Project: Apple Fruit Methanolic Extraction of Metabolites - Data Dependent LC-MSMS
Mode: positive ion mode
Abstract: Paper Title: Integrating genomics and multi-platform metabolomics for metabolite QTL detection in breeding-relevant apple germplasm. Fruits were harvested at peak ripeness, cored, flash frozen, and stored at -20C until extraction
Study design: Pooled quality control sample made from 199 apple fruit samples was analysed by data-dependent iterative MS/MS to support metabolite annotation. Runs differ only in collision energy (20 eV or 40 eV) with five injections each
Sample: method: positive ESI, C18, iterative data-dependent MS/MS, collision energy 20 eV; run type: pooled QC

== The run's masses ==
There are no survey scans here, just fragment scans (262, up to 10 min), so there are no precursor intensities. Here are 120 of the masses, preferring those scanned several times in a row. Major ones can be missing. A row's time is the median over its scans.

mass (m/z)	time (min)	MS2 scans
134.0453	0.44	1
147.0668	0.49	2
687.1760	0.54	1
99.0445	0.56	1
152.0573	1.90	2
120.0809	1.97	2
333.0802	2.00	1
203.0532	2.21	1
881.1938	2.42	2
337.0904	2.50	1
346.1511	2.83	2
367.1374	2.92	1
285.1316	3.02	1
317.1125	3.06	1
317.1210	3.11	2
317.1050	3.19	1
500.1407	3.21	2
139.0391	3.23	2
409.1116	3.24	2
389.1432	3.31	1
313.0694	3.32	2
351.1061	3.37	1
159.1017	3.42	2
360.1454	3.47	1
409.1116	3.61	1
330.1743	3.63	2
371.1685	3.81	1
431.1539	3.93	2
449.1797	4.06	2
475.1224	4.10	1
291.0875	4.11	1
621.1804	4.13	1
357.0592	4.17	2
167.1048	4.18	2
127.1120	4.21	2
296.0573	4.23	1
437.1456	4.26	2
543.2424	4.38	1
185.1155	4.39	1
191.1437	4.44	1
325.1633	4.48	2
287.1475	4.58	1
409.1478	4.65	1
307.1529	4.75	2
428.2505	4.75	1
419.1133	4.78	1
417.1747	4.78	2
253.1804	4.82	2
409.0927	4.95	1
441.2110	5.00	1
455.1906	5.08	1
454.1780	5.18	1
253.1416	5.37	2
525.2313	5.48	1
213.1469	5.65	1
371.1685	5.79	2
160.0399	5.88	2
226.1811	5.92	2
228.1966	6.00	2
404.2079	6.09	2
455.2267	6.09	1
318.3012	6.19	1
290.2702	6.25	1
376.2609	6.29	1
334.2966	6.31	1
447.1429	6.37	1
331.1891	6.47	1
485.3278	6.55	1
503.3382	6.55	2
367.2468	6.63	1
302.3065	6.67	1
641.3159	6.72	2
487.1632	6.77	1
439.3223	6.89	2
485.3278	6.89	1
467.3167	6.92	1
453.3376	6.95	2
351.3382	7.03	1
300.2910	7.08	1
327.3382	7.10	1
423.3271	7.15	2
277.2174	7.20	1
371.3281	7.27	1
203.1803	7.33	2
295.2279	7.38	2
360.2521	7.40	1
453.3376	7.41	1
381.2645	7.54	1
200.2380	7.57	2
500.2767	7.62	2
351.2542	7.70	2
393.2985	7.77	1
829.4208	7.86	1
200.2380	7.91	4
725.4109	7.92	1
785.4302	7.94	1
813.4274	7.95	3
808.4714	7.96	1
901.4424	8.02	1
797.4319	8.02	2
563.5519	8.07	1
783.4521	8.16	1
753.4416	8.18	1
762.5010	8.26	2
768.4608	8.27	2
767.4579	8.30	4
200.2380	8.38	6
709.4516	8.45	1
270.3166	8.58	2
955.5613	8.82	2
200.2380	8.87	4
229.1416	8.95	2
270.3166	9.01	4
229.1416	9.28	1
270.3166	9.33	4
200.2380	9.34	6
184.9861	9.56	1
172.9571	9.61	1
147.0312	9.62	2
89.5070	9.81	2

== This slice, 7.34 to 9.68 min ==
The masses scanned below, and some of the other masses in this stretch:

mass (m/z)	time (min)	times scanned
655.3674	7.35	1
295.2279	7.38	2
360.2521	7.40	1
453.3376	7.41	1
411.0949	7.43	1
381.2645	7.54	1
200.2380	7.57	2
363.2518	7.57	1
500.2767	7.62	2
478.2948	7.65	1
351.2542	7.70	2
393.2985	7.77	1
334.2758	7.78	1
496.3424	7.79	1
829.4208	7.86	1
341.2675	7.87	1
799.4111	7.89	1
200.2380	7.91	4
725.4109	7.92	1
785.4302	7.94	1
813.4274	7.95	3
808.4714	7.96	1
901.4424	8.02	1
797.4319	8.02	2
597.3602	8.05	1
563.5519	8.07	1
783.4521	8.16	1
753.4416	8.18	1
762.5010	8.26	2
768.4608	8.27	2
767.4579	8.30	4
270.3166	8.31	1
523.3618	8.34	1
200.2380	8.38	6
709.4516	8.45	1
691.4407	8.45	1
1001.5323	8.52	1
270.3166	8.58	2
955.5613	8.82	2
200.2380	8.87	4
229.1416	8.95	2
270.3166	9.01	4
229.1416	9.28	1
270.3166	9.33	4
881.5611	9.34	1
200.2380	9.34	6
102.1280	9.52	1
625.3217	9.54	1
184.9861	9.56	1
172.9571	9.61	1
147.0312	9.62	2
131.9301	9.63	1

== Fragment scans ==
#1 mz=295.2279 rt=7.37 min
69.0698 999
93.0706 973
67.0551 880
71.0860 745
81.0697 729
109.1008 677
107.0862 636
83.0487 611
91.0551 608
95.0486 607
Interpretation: The ion is C18H31O3+.
Annotated peaks: 67.0551 C5H7+; 69.0698 C5H9+; 71.0860 C5H11+; 81.0697 C6H9+; 83.0487 C5H7O+; 91.0551 C7H7+; 93.0706 C7H9+; 95.0486 C6H7O+; 107.0862 C8H11+; 109.1008 C8H13+

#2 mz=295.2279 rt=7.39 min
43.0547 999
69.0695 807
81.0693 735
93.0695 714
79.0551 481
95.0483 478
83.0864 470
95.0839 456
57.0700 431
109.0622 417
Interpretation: The ion is C18H31O3+.
Annotated peaks: 43.0547 C3H7+; 57.0700 C4H9+; 69.0695 C5H9+; 79.0551 C6H7+; 81.0693 C6H9+; 83.0864 C6H11+; 93.0695 C7H9+

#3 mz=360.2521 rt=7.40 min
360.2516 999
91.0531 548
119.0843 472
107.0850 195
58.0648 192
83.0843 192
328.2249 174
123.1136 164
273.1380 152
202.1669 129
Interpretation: Tentative composition C20H35NNaO3+.

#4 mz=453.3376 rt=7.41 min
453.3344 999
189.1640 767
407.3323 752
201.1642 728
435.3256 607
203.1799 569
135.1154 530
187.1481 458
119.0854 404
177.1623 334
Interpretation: The ion is C30H45O3+.
Annotated peaks: 119.0854 C9H11+; 187.1481 C14H19+; 189.1640 C14H21+; 201.1642 C15H21+; 203.1799 C15H23+; 407.3323 C29H43O+ loss of CH2O2; 435.3256 C30H43O2+ loss of H2O; 453.3344 C30H45O3+ precursor

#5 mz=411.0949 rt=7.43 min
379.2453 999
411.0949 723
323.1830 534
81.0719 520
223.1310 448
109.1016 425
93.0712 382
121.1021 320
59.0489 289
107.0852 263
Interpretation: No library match. No confident formula. Small ions: 121.1021 C9H13+, 109.1016 C8H13+, 107.0852 C8H11+, 59.0489 C3H7O+.

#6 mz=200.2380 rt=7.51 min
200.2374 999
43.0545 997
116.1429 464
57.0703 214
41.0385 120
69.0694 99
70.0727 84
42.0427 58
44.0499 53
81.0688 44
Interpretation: The ion is C13H30N+.
Annotated peaks: 41.0385 C3H5+; 43.0545 C3H7+; 44.0499 C2H6N+; 57.0703 C4H9+; 69.0694 C5H9+; 116.1429 C7H18N+ loss of C6H12; 200.2374 C13H30N+ precursor

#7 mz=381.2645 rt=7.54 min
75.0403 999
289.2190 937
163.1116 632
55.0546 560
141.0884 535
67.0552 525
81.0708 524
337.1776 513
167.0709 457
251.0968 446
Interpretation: Tentative composition C22H37O5+.

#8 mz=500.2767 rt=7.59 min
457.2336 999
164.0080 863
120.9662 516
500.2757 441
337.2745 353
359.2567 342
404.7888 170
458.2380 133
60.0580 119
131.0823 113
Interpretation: Likely formula C23H44NO7P ([M+Na]+, ion C23H44NNaO7P+).
Annotated peaks: 164.0080 C2H8NNaO4P+; 337.2745 C21H37O3+; 359.2567 C21H36NaO3+; 457.2336 C21H39NaO7P+ loss of C2H5N; 500.2757 C23H44NNaO7P+ precursor

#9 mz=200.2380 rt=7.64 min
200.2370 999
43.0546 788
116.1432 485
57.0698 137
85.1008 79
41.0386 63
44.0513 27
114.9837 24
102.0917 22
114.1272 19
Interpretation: The ion is C13H30N+.
Annotated peaks: 41.0386 C3H5+; 43.0546 C3H7+; 57.0698 C4H9+; 85.1008 C6H13+; 116.1432 C7H18N+ loss of C6H12; 200.2370 C13H30N+ precursor

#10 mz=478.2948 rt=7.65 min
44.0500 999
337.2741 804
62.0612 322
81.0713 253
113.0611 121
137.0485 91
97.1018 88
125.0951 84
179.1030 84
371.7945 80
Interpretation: Comes out with scan 8, and the two masses fit one molecule, C23H44NO7P, as [M+Na]+ there and [M+H]+ here. Lipid: LPE 18:2 (C23H44NO7P, [M+H]+). The chain is known only by its carbons and double bonds.
Annotated peaks: 44.0500 C2H6N+; 62.0612 C2H8NO+; 97.1018 C7H13+; 337.2741 C21H37O3+

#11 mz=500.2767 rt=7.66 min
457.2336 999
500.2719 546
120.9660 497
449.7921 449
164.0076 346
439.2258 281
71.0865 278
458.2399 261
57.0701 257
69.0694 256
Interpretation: Elutes with scan 10, and the two masses fit one molecule, C23H44NO7P, as [M+H]+ there and [M+Na]+ here. From this scan alone: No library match. No confident formula. Small ions: 71.0865 C5H11+, 69.0694 C5H9+, 57.0701 C4H9+.

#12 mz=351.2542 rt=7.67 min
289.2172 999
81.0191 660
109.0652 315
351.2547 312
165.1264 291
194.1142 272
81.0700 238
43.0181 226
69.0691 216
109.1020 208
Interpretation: The ion is C21H35O4+.
Annotated peaks: 43.0181 C2H3O+; 69.0691 C5H9+; 81.0700 C6H9+; 109.0652 C7H9O+; 109.1020 C8H13+; 289.2172 C19H29O2+ loss of C2H6O2; 351.2547 C21H35O4+ precursor

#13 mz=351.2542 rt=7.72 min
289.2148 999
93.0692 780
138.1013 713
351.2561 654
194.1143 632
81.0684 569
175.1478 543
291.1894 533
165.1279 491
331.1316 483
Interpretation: Tentative composition C21H35O4+.

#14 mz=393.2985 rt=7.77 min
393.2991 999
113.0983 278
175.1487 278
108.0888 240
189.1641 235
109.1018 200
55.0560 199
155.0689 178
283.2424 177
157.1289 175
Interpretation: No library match. No confident formula. Small ions: 109.1018 C8H13+.

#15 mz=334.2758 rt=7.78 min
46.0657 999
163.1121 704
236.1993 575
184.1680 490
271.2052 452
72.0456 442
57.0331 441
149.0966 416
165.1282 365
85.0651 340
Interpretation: The ion is C21H36NO2+.

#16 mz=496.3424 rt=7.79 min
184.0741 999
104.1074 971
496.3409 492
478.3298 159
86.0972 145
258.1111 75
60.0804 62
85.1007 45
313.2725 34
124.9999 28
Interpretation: [M+H]+ of LPC 16:0, C24H50NO7P (rule-based lipid annotation).
Annotated peaks: 60.0804 C3H10N+; 85.1007 C6H13+; 86.0972 C5H12N+; 104.1074 C5H14NO+; 184.0741 C5H15NO4P+; 258.1111 C8H21NO6P+; 478.3298 C24H49NO6P+ loss of H2O; 496.3409 C24H51NO7P+ precursor

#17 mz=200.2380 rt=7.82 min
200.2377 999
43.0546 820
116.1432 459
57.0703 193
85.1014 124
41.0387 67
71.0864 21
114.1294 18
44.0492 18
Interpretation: The ion is C13H30N+.
Annotated peaks: 41.0387 C3H5+; 43.0546 C3H7+; 57.0703 C4H9+; 85.1014 C6H13+; 116.1432 C7H18N+ loss of C6H12; 200.2377 C13H30N+ precursor

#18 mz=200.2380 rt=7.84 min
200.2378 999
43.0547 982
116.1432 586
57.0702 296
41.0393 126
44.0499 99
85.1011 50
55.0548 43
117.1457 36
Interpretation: The ion is C13H30N+.
Annotated peaks: 41.0393 C3H5+; 43.0547 C3H7+; 44.0499 C2H6N+; 55.0548 C4H7+; 57.0702 C4H9+; 85.1011 C6H13+; 116.1432 C7H18N+ loss of C6H12; 200.2378 C13H30N+ precursor

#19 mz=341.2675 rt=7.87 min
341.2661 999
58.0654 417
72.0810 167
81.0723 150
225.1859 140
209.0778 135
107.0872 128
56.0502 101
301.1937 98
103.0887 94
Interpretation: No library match. No confident formula. Small ions: 72.0810 C4H10N+, 58.0654 C3H8N+, 56.0502 C3H6N+.

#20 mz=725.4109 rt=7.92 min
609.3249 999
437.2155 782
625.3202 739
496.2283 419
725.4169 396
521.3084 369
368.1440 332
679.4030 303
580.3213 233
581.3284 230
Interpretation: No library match. Formula candidates: C33H61N2O15+ 0.17. Mass differences fit CH2O2 to 679.4030.

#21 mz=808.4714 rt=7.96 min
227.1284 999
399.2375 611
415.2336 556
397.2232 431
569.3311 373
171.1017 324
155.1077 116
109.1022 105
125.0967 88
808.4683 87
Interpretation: Tentative composition C39H70NO16+.
Annotated peaks: 109.1022 C8H13+; 125.0967 C8H13O+; 155.1077 C9H15O2+; 171.1017 C9H15O3+; 227.1284 C12H19O4+; 397.2232 C21H33O7+; 399.2375 C21H35O7+; 415.2336 C21H35O8+; 569.3311 C30H49O10+; 808.4683 C39H70NO16+ precursor

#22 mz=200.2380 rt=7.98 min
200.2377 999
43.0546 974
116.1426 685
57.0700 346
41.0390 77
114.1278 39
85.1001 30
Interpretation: The ion is C13H30N+.
Annotated peaks: 41.0390 C3H5+; 43.0546 C3H7+; 57.0700 C4H9+; 200.2377 C13H30N+ precursor

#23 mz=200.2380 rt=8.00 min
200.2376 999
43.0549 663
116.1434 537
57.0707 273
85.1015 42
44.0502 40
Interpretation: The ion is C13H30N+. Likely class: Organonitrogen compounds.
Annotated peaks: 43.0549 C3H7+; 44.0502 C2H6N+; 57.0707 C4H9+; 85.1015 C6H13+; 116.1434 C7H18N+ loss of C6H12; 200.2376 C13H30N+ precursor

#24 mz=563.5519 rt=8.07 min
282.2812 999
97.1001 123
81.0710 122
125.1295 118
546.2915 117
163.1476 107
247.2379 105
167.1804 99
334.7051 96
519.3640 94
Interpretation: Tentative composition C36H71N2O2+. The call may need more than this one scan.
Annotated peaks: 81.0710 C6H9+; 163.1476 C12H19+; 167.1804 C12H23+; 247.2379 C13H31N2O2+; 282.2812 C18H36NO+

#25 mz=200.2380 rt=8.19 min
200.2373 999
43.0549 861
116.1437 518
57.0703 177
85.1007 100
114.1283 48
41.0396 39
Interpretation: The ion is C13H30N+.
Annotated peaks: 41.0396 C3H5+; 43.0549 C3H7+; 57.0703 C4H9+; 85.1007 C6H13+; 114.1283 C7H16N+ loss of C6H14; 116.1437 C7H18N+ loss of C6H12; 200.2373 C13H30N+ precursor

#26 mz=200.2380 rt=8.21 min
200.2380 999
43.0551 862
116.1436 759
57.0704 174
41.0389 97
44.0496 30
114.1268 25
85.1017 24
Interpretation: The ion is C13H30N+.
Annotated peaks: 41.0389 C3H5+; 43.0551 C3H7+; 57.0704 C4H9+; 116.1436 C7H18N+ loss of C6H12; 200.2380 C13H30N+ precursor

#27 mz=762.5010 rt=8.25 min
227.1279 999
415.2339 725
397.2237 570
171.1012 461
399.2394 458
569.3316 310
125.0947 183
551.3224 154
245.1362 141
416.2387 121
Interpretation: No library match. No confident formula.

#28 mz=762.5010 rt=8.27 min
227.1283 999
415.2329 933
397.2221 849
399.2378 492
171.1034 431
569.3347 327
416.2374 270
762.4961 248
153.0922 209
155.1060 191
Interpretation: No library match. No confident formula. Small ions: 153.0922 C9H13O2+.

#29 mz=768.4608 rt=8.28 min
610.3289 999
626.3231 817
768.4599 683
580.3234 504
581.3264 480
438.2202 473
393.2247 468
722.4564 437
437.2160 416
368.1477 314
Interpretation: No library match. No confident formula. Mass differences fit CH2O2 to 722.4564.

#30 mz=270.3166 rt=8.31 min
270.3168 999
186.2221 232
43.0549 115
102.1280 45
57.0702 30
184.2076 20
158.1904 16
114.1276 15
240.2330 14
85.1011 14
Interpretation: The ion is C18H40N+.
Annotated peaks: 43.0549 C3H7+; 57.0702 C4H9+; 85.1011 C6H13+; 102.1280 C6H16N+; 114.1276 C7H16N+; 158.1904 C10H24N+; 186.2221 C12H28N+ loss of C6H12; 270.3168 C18H40N+ precursor

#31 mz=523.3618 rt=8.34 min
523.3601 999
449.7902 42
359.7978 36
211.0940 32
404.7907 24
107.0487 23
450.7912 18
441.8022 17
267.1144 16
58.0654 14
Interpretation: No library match. No confident formula. Small ions: 58.0654 C3H8N+.

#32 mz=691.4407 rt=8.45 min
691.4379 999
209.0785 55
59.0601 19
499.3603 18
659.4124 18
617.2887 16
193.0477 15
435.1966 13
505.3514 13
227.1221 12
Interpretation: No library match. No confident formula. Mass differences fit CH4O to 659.4124. Small ions: 59.0601 C2H7N2+.

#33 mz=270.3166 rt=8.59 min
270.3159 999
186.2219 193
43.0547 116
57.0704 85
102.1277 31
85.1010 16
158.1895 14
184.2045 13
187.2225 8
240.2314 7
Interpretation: The ion is C18H40N+.
Annotated peaks: 43.0547 C3H7+; 57.0704 C4H9+; 85.1010 C6H13+; 102.1277 C6H16N+; 186.2219 C12H28N+ loss of C6H12; 270.3159 C18H40N+ precursor

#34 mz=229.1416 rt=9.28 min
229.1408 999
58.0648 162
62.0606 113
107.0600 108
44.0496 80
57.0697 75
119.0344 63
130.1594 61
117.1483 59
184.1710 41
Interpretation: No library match. Formula candidates: C8H17N6O2+ 0.20. Small ions: 107.0600 C6H7N2+, 62.0606 C2H8NO+, 58.0648 C3H8N+, 57.0697 C4H9+, 44.0496 C2H6N+.

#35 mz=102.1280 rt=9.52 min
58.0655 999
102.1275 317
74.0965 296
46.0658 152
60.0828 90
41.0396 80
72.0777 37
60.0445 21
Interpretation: Tentatively Triethylamine, CCN(CC)CC (C6H15N, [M+H]+).
Annotated peaks: 41.0396 C3H5+; 46.0658 C2H8N+ loss of C4H8; 58.0655 C3H8N+ loss of C3H8; 74.0965 C4H12N+ loss of C2H4; 102.1275 C6H16N+ precursor
Structure candidates for C6H15N [M+H]+, most likely first: Triethylamine, CCN(CC)CC 0.62; not listed 0.38

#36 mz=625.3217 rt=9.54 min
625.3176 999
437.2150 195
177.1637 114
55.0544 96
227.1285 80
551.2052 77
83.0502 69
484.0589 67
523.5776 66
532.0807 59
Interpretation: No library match. No confident formula. Small ions: 83.0502 C5H7O+, 55.0544 C4H7+.

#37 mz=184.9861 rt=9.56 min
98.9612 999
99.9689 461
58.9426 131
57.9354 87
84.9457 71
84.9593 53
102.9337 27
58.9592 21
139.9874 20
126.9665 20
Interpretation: Likely inorganic or metal-containing ion.

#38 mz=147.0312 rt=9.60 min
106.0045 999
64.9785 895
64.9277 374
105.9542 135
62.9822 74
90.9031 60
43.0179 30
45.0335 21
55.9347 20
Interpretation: Likely inorganic or metal-containing ion.

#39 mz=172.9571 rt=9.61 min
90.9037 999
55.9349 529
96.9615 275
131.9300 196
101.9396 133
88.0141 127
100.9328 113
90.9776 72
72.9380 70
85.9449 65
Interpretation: Likely inorganic or metal-containing ion.

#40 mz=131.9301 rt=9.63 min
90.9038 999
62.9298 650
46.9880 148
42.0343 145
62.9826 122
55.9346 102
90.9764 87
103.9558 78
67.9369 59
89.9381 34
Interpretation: Likely inorganic or metal-containing ion.

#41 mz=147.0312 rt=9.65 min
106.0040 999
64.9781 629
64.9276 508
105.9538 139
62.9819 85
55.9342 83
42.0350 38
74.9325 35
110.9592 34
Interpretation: Likely inorganic or metal-containing ion.

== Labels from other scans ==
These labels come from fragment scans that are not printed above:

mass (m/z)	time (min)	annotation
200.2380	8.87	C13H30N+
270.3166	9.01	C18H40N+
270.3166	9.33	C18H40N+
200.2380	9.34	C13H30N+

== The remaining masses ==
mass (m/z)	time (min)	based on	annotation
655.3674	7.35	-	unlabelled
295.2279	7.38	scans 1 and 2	C18H31O3+
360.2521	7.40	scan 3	tentatively C20H35NNaO3+
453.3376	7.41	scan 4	C30H45O3+
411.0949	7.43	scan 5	unlabelled
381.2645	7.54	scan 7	tentatively C22H37O5+
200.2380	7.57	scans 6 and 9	C13H30N+
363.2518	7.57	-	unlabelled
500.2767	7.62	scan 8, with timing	probably [M+Na]+ of the molecule that gives 478.2948 (LPE 18:2)
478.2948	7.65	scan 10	LPE 18:2, C23H44NO7P [M+H]+
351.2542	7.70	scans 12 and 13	C21H35O4+
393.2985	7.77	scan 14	unlabelled
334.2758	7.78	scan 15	probably C21H36NO2+
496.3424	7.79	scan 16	LPC 16:0, C24H50NO7P [M+H]+
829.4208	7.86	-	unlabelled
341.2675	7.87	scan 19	unlabelled
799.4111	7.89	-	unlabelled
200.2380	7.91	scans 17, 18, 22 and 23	C13H30N+
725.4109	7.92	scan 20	unlabelled
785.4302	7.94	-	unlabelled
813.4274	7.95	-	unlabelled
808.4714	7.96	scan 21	tentatively C39H70NO16+
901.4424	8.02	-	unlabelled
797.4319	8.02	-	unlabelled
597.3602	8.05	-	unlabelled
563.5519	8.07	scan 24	tentatively C36H71N2O2+
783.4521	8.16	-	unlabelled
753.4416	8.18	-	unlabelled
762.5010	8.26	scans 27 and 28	unlabelled
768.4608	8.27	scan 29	unlabelled
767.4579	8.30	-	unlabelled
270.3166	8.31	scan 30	C18H40N+
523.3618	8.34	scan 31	unlabelled
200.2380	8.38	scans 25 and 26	C13H30N+
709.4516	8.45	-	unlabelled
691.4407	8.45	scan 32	unlabelled
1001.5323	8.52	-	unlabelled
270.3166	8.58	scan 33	C18H40N+
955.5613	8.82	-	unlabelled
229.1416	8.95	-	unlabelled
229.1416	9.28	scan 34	unlabelled
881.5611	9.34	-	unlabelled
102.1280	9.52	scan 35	tentatively Triethylamine, C6H15N [M+H]+, usually a lab contaminant
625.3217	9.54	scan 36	unlabelled
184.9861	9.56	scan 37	probably an inorganic or metal-containing ion
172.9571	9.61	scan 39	probably an inorganic or metal-containing ion
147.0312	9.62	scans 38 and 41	probably an inorganic or metal-containing ion
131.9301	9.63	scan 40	probably an inorganic or metal-containing ion

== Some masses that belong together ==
- At 7.65 min, 2 masses probably come from one molecule, LPE 18:2 (C23H44NO7P): 478.2948 [M+H]+ and 500.2767 [M+Na]+.